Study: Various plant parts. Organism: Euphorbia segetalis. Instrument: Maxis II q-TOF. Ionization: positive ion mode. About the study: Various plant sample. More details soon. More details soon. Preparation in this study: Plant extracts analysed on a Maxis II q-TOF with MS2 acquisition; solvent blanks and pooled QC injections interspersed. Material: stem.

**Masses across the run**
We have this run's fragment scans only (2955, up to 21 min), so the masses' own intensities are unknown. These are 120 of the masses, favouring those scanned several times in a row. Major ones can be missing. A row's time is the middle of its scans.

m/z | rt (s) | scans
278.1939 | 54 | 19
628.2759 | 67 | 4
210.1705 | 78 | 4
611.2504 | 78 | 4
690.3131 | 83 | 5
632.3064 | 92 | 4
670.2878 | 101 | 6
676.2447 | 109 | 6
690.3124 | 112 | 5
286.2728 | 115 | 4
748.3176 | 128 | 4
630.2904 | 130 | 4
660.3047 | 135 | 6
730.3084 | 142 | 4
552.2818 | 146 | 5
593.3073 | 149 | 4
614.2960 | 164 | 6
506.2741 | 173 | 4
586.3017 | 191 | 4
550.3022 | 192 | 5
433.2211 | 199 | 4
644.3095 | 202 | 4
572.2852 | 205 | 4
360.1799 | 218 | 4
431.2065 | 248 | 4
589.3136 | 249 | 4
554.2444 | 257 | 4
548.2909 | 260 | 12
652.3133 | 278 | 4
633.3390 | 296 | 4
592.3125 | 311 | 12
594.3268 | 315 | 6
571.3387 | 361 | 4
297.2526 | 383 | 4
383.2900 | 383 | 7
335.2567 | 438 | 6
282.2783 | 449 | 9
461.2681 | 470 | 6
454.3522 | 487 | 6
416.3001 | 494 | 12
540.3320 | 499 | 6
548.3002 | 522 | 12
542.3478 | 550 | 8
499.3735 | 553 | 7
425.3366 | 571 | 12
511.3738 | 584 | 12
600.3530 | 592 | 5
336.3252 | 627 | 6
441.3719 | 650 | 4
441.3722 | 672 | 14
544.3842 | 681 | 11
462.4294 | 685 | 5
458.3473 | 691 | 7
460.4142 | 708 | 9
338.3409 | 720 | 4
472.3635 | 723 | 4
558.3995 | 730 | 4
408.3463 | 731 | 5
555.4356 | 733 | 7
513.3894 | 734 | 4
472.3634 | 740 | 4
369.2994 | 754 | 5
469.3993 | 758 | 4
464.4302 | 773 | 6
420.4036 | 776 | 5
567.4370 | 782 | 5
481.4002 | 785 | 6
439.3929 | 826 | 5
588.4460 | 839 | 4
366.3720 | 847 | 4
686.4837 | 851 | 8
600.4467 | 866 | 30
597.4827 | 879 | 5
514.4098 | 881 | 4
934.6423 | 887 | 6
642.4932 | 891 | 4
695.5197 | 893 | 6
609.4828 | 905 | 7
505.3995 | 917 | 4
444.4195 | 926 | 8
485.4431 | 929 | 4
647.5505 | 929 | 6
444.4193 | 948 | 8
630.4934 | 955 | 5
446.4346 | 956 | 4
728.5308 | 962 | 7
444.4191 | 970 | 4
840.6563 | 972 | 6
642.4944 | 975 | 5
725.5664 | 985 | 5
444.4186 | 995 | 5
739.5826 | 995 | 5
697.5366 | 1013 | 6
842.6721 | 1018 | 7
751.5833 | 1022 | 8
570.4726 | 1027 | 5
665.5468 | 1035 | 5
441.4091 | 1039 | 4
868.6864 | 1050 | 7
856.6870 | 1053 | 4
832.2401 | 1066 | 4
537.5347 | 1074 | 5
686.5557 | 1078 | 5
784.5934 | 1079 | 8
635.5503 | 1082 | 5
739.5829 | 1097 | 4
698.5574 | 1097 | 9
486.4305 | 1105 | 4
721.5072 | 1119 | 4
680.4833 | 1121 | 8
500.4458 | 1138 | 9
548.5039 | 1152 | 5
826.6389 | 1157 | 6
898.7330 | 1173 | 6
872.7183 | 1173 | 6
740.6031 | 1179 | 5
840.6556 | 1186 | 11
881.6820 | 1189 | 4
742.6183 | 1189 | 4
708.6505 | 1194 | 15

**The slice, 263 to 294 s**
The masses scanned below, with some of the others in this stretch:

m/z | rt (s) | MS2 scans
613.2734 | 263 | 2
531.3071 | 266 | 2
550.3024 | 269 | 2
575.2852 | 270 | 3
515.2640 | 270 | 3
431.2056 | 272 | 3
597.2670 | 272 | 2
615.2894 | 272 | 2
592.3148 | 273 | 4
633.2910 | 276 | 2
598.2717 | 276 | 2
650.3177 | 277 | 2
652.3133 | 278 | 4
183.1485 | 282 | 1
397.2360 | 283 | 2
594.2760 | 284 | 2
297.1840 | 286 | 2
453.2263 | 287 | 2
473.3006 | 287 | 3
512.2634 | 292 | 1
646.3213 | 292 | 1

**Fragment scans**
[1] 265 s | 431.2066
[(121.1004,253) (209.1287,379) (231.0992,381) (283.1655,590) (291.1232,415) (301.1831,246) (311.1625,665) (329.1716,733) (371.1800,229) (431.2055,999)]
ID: Ion formula C24H31O7+; adduct and structure open. Estimated probability 0.94.
Fragment ions:
431.2055 C24H31O7+ precursor
329.1716 C20H25O4+
311.1625 C20H23O3+
291.1232 C16H19O5+
283.1655 C19H23O2+
231.0992 C14H15O3+
121.1004 C9H13+

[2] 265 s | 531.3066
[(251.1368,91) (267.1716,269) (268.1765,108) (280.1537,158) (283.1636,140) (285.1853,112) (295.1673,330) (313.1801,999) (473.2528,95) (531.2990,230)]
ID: Tentative composition C29H43N2O7+. Another ion of the same compound would help confirm this. Estimated probability 0.80.
Fragment ions:
473.2528 C27H37O7+ (loss of C2H6N2)
313.1801 C20H25O3+
285.1853 C19H25O2+
283.1636 C14H23N2O4+
280.1537 C15H22NO4+
251.1368 C13H19N2O3+

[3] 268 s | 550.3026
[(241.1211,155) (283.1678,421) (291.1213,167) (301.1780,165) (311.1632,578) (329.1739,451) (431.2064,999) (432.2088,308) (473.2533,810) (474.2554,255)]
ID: Likely formula C29H40O9 ([M+NH4]+, ion C29H44NO9+). Estimated probability 1.00. Likely class: Prenol lipids.
Fragment ions:
473.2533 C27H37O7+ (loss of C2H7NO2)
431.2064 C24H31O7+
329.1739 C20H25O4+
311.1632 C20H23O3+
301.1780 C19H25O3+
291.1213 C16H19O5+
283.1678 C19H23O2+
241.1211 C16H17O2+

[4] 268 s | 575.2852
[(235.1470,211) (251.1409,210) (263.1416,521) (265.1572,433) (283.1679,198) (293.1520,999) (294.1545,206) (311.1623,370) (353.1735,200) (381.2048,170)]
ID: Ion formula C31H43O10+; adduct and structure open. Another ion of the same compound would help confirm this. Estimated probability 0.96.
Fragment ions:
381.2048 C24H29O4+
353.1735 C22H25O4+
311.1623 C20H23O3+
293.1520 C20H21O2+
283.1679 C19H23O2+
265.1572 C19H21O+
263.1416 C19H19O+
251.1409 C18H19O+
235.1470 C18H19+

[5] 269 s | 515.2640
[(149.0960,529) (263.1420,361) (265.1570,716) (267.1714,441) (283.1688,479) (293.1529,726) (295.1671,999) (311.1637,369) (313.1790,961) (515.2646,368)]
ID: Tentative composition C29H39O8+. This scan alone may not settle the call. Estimated probability 0.79.
Fragment ions:
515.2646 C29H39O8+ precursor
313.1790 C20H25O3+
311.1637 C20H23O3+
295.1671 C20H23O2+
293.1529 C20H21O2+
283.1688 C19H23O2+
267.1714 C19H23O+
265.1570 C19H21O+
263.1420 C19H19O+
149.0960 C10H13O+

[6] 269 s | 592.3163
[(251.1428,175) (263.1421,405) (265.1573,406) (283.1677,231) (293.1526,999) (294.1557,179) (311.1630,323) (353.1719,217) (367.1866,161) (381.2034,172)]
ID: Likely formula C31H42O10 ([M+NH4]+, ion C31H46NO10+). Estimated probability 0.97.
Fragment ions:
381.2034 C24H29O4+
367.1866 C23H27O4+
353.1719 C22H25O4+
311.1630 C20H23O3+
293.1526 C20H21O2+
283.1677 C19H23O2+
265.1573 C19H21O+
263.1421 C19H19O+
251.1428 C18H19O+

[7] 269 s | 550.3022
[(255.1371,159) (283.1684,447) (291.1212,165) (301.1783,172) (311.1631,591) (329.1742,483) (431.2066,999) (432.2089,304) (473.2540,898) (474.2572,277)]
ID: Likely formula C29H40O9 ([M+NH4]+, ion C29H44NO9+). Estimated probability 1.00. Likely class: Prenol lipids.
Fragment ions:
473.2540 C27H37O7+ (loss of C2H7NO2)
431.2066 C24H31O7+
329.1742 C20H25O4+
311.1631 C20H23O3+
301.1783 C19H25O3+
291.1212 C16H19O5+
283.1684 C19H23O2+
255.1371 C17H19O2+

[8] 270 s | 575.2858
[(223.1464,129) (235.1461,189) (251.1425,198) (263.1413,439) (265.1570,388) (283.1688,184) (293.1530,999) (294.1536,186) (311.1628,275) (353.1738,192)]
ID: Elutes with scan 6, and the two masses fit one molecule, C31H42O10, as [M+NH4]+ there and [M+H]+ here. So this ion is probably C31H43O10+.
Fragment ions:
353.1738 C22H25O4+
311.1628 C20H23O3+
293.1530 C20H21O2+
283.1688 C19H23O2+
265.1570 C19H21O+
263.1413 C19H19O+
251.1425 C18H19O+
235.1461 C18H19+
223.1464 C17H19+

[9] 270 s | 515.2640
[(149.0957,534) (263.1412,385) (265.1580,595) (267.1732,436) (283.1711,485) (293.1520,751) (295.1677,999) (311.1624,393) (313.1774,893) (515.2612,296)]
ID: Tentative composition C29H39O8+. This scan alone may not settle the call. Estimated probability 0.79.
Fragment ions:
515.2612 C29H39O8+ precursor
313.1774 C20H25O3+
311.1624 C20H23O3+
295.1677 C20H23O2+
293.1520 C20H21O2+
283.1711 C19H23O2+
267.1732 C19H23O+
265.1580 C19H21O+
263.1412 C19H19O+
149.0957 C10H13O+

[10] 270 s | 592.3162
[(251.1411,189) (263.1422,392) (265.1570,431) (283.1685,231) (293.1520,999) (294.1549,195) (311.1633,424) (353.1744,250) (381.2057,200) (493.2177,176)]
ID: Likely formula C31H42O10 ([M+NH4]+, ion C31H46NO10+). Estimated probability 0.97.
Fragment ions:
493.2177 C29H33O7+
381.2057 C24H29O4+
353.1744 C22H25O4+
311.1633 C20H23O3+
293.1520 C20H21O2+
283.1685 C19H23O2+
265.1570 C19H21O+
263.1422 C19H19O+
251.1411 C18H19O+

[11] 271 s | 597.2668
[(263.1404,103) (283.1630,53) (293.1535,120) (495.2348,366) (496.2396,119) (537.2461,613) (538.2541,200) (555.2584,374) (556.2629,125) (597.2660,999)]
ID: Comes out with scan 6, and together they fit one molecule, C31H42O10, as [M+NH4]+ there and [M+Na]+ here. That would make the ion C31H42NaO10+.
Fragment ions:
597.2660 C31H42NaO10+ precursor
537.2461 C29H38NaO8+ (loss of C2H4O2)
283.1630 C17H24NaO2+

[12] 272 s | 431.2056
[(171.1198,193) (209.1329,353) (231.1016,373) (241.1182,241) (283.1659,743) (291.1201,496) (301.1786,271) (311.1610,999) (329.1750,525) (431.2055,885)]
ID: Ion formula C24H31O7+; adduct and structure open. Estimated probability 0.94.
Fragment ions:
431.2055 C24H31O7+ precursor
329.1750 C20H25O4+
311.1610 C20H23O3+
301.1786 C19H25O3+
291.1201 C16H19O5+
283.1659 C19H23O2+
231.1016 C14H15O3+
209.1329 C16H17+

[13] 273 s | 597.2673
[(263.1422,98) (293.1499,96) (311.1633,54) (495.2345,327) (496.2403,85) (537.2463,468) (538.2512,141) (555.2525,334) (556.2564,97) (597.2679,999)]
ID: Comes out with scan 6, and the two masses fit one molecule, C31H42O10, as [M+NH4]+ there and [M+Na]+ here. So this ion is probably C31H42NaO10+.
Fragment ions:
555.2525 C29H40NaO9+ (loss of C2H2O)

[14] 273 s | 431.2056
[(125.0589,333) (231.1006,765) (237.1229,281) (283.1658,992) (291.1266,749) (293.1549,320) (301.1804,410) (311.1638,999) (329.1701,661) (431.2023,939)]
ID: Tentative composition C24H31O7+. Estimated probability 0.85.
Fragment ions:
431.2023 C24H31O7+ precursor
311.1638 C20H23O3+
301.1804 C19H25O3+
293.1549 C20H21O2+
283.1658 C19H23O2+
231.1006 C14H15O3+
125.0589 C7H9O2+

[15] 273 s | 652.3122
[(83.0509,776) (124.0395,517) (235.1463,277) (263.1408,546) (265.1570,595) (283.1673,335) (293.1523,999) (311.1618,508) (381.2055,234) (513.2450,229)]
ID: Formula candidates: C36H46NO10+, score 0.13; C29H51NO13P+, score 0.09. Low-mass fragments fit 83.0509 C5H7O+.

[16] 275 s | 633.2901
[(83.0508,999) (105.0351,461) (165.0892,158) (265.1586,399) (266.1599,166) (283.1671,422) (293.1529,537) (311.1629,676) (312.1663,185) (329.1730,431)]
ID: Ion formula C33H45O12+; adduct and structure open. Another ion of the same compound would help confirm this. Estimated probability 0.91.
Fragment ions:
329.1730 C20H25O4+
311.1629 C20H23O3+
293.1529 C20H21O2+
283.1671 C19H23O2+
265.1586 C19H21O+
165.0892 C10H13O2+
105.0351 C7H5O+
83.0508 C5H7O+

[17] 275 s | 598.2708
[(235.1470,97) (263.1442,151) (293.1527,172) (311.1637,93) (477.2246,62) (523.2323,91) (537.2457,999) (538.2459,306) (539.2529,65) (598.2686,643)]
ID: Likely formula C31H42O10 ([M+Na]+, ion C31H42NaO10+). What was isolated is the M+1 isotope of that ion. Estimated probability 0.76.

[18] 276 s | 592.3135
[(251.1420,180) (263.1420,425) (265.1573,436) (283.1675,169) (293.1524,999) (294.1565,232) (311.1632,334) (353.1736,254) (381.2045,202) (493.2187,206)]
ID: Likely formula C31H42O10 ([M+NH4]+, ion C31H46NO10+). Estimated probability 0.98.
Fragment ions:
493.2187 C29H33O7+
381.2045 C24H29O4+
353.1736 C22H25O4+
311.1632 C20H23O3+
293.1524 C20H21O2+
283.1675 C19H23O2+
265.1573 C19H21O+
263.1420 C19H19O+
251.1420 C18H19O+

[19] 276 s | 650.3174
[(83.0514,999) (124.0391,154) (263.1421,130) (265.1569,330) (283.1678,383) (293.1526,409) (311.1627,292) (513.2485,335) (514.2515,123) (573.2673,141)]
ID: Likely formula C33H44O12 ([M+NH4]+, ion C33H48NO12+). Estimated probability 0.93.
Fragment ions:
573.2673 C31H41O10+ (loss of C2H7NO2)
513.2485 C29H37O8+
311.1627 C20H23O3+
293.1526 C20H21O2+
283.1678 C19H23O2+
265.1569 C19H21O+
263.1421 C19H19O+

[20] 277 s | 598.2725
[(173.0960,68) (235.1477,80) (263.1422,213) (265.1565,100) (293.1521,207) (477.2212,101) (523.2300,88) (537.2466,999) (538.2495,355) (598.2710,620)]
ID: Formula candidates: C25H44NO15+, score 0.09.

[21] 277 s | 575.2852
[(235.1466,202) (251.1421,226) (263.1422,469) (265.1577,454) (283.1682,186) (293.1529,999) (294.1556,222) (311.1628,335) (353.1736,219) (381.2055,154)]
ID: Appears at about the same time as scan 6, and the two masses fit one molecule, C31H42O10, as [M+NH4]+ there and [M+H]+ here. That would make the ion C31H43O10+.
Fragment ions:
381.2055 C24H29O4+
353.1736 C22H25O4+
311.1628 C20H23O3+
293.1529 C20H21O2+
283.1682 C19H23O2+
265.1577 C19H21O+
263.1422 C19H19O+
251.1421 C18H19O+
235.1466 C18H19+

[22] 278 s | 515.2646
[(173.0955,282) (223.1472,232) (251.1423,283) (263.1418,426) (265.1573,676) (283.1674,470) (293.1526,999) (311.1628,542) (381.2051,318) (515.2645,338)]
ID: Ion formula C29H39O8+; adduct and structure open. Estimated probability 0.97.
Fragment ions:
515.2645 C29H39O8+ precursor
381.2051 C24H29O4+
311.1628 C20H23O3+
293.1526 C20H21O2+
283.1674 C19H23O2+
265.1573 C19H21O+
263.1418 C19H19O+
251.1423 C18H19O+
223.1472 C17H19+
173.0955 C12H13O+

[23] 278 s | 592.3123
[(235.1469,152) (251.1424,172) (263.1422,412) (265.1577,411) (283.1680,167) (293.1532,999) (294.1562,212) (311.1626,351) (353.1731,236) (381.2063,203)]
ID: Likely formula C31H42O10 ([M+NH4]+, ion C31H46NO10+). Estimated probability 0.98.
Fragment ions:
381.2063 C24H29O4+
353.1731 C22H25O4+
311.1626 C20H23O3+
293.1532 C20H21O2+
283.1680 C19H23O2+
265.1577 C19H21O+
263.1422 C19H19O+
251.1424 C18H19O+
235.1469 C18H19+

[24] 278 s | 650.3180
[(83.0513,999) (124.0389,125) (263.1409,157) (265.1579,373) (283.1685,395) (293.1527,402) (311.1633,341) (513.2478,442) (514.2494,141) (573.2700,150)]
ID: Likely formula C33H44O12 ([M+NH4]+, ion C33H48NO12+). Estimated probability 0.93.
Fragment ions:
573.2700 C31H41O10+ (loss of C2H7NO2)
513.2478 C29H37O8+
311.1633 C20H23O3+
293.1527 C20H21O2+
283.1685 C19H23O2+
265.1579 C19H21O+
263.1409 C19H19O+

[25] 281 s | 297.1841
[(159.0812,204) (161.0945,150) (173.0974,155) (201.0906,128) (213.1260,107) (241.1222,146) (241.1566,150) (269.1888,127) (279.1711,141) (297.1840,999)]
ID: Tentative composition C20H25O2+. Estimated probability 0.76.
Fragment ions:
297.1840 C20H25O2+ precursor
279.1711 C20H23O+ (loss of H2O)
269.1888 C19H25O+ (loss of CO)
241.1566 C17H21O+ (loss of C3H4O)
241.1222 C16H17O2+ (loss of C4H8)
213.1260 C15H17O+ (loss of C5H8O)
201.0906 C13H13O2+ (loss of C7H12)
173.0974 C12H13O+
161.0945 C11H13O+
159.0812 C11H11O+

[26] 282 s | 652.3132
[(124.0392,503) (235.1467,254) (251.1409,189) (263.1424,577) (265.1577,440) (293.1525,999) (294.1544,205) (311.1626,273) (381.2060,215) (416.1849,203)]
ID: Formula candidates: C36H46NO10+, score 0.09.

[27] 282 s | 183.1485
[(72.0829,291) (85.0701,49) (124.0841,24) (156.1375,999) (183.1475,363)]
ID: Likely formula C10H18N2O ([M+H]+, ion C10H19N2O+). Estimated probability 0.98.
Chance of each structure:
8% N-(1-cyano-2-methylpropyl)-3-methylbutanamide, CC(C)CC(=O)NC(C#N)C(C)C as [M+H]+
4% Valrocemide, CCCC(CCC)C(=O)NCC(N)=O as [M+H-H2O]+
4% N-(1-cyano-2-methylpropyl)-2,2-dimethylpropanamide, CC(C)C(C#N)NC(=O)C(C)(C)C as [M+H]+
84% other
Fragment ions:
183.1475 C10H19N2O+ precursor
156.1375 C9H18NO+ (loss of HCN)

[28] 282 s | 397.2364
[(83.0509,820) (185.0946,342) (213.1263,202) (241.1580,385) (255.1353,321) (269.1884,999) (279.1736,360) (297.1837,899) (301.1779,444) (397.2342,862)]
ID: Ion formula C25H33O4+; adduct and structure open. Estimated probability 1.00.
Fragment ions:
397.2342 C25H33O4+ precursor
301.1779 C19H25O3+ (loss of C6H8O)
297.1837 C20H25O2+
279.1736 C20H23O+
269.1884 C19H25O+
255.1353 C17H19O2+
241.1580 C17H21O+
213.1263 C15H17O+
185.0946 C13H13O+

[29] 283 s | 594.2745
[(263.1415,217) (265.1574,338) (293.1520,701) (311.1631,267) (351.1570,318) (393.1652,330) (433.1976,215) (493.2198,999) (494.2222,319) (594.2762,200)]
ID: Tentative composition C31H41NNaO9+. Another ion of the same compound would help confirm this. Estimated probability 0.57.

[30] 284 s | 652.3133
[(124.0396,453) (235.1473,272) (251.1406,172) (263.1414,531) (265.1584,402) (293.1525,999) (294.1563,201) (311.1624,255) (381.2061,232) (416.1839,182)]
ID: Formula candidates: C36H46NO10+, score 0.10.

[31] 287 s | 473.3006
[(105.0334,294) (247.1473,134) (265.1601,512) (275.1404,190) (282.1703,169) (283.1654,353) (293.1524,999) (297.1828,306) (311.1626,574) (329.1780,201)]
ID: Formula candidates: C27H41N2O5+, score 0.37.

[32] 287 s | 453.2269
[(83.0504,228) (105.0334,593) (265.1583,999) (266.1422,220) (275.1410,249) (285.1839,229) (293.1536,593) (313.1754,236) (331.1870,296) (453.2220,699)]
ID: Tentative composition C27H33O6+. Estimated probability 0.58.
Fragment ions:
453.2220 C27H33O6+ precursor
331.1870 C20H27O4+
293.1536 C20H21O2+
285.1839 C19H25O2+
275.1410 C20H19O+
265.1583 C19H21O+
105.0334 C7H5O+
83.0504 C5H7O+

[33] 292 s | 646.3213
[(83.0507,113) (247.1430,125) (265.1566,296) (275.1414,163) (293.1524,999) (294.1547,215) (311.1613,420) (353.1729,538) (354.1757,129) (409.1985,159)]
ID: Likely formula C34H44O11 ([M+NH4]+, ion C34H48NO11+). This scan alone may not settle the call. Estimated probability 0.72.
Chance of each structure for C34H44O11 [M+NH4]+:
8% CCC(=O)OC1C(C)CC2(OC(C)=O)C(=O)C(C)(O)C3C4C(CC(O)C3(COC(C)=O)C(OC(=O)c3ccccc3)C12)C4(C)C
3% CCC(=O)OC1C(C)CC2(O)C(=O)C(C)(OC(C)=O)C3C4C(CC(O)C3(COC(C)=O)C(OC(=O)c3ccccc3)C12)C4(C)C
89% other
Fragment ions:
409.1985 C25H29O5+
353.1729 C22H25O4+
311.1613 C20H23O3+
293.1524 C20H21O2+
275.1414 C20H19O+
265.1566 C19H21O+
83.0507 C5H7O+

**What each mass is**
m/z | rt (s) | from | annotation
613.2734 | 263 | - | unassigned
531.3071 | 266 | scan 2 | tentatively C29H43N2O7+
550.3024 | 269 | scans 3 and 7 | probably C29H40O9 [M+NH4]+
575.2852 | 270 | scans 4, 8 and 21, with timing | probably [M+H]+ of the molecule that gives 592.3148 (C31H42O10)
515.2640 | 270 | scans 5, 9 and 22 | tentatively C29H39O8+
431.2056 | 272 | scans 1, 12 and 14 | C24H31O7+
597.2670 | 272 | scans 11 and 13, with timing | probably [M+Na]+ of the molecule that gives 592.3148 (C31H42O10)
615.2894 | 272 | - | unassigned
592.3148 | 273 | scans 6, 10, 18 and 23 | probably C31H42O10 [M+NH4]+
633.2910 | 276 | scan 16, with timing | probably [M+H]+ of the molecule that gives 650.3177 (C33H44O12)
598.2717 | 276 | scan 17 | perhaps an isotope peak of C31H42NaO10+
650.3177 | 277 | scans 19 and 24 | probably C33H44O12 [M+NH4]+
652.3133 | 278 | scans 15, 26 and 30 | unassigned
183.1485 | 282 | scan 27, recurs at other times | probably C10H18N2O [M+H]+ (perhaps background, or a peak's tail)
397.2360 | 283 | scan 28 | C25H33O4+
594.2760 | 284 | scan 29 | tentatively C31H41NNaO9+
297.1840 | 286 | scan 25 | tentatively C20H25O2+
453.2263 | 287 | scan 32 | tentatively C27H33O6+
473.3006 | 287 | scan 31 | unassigned
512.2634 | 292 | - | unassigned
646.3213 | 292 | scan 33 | probably C34H44O11 [M+NH4]+

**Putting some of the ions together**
- At 273 s, 3 masses probably come from one molecule, C31H42O10: 592.3148 [M+NH4]+, 575.2852 [M+H]+ and 597.2670 [M+Na]+.
- At 277 s, 2 masses probably come from one molecule, C33H44O12: 650.3177 [M+NH4]+ and 633.2910 [M+H]+.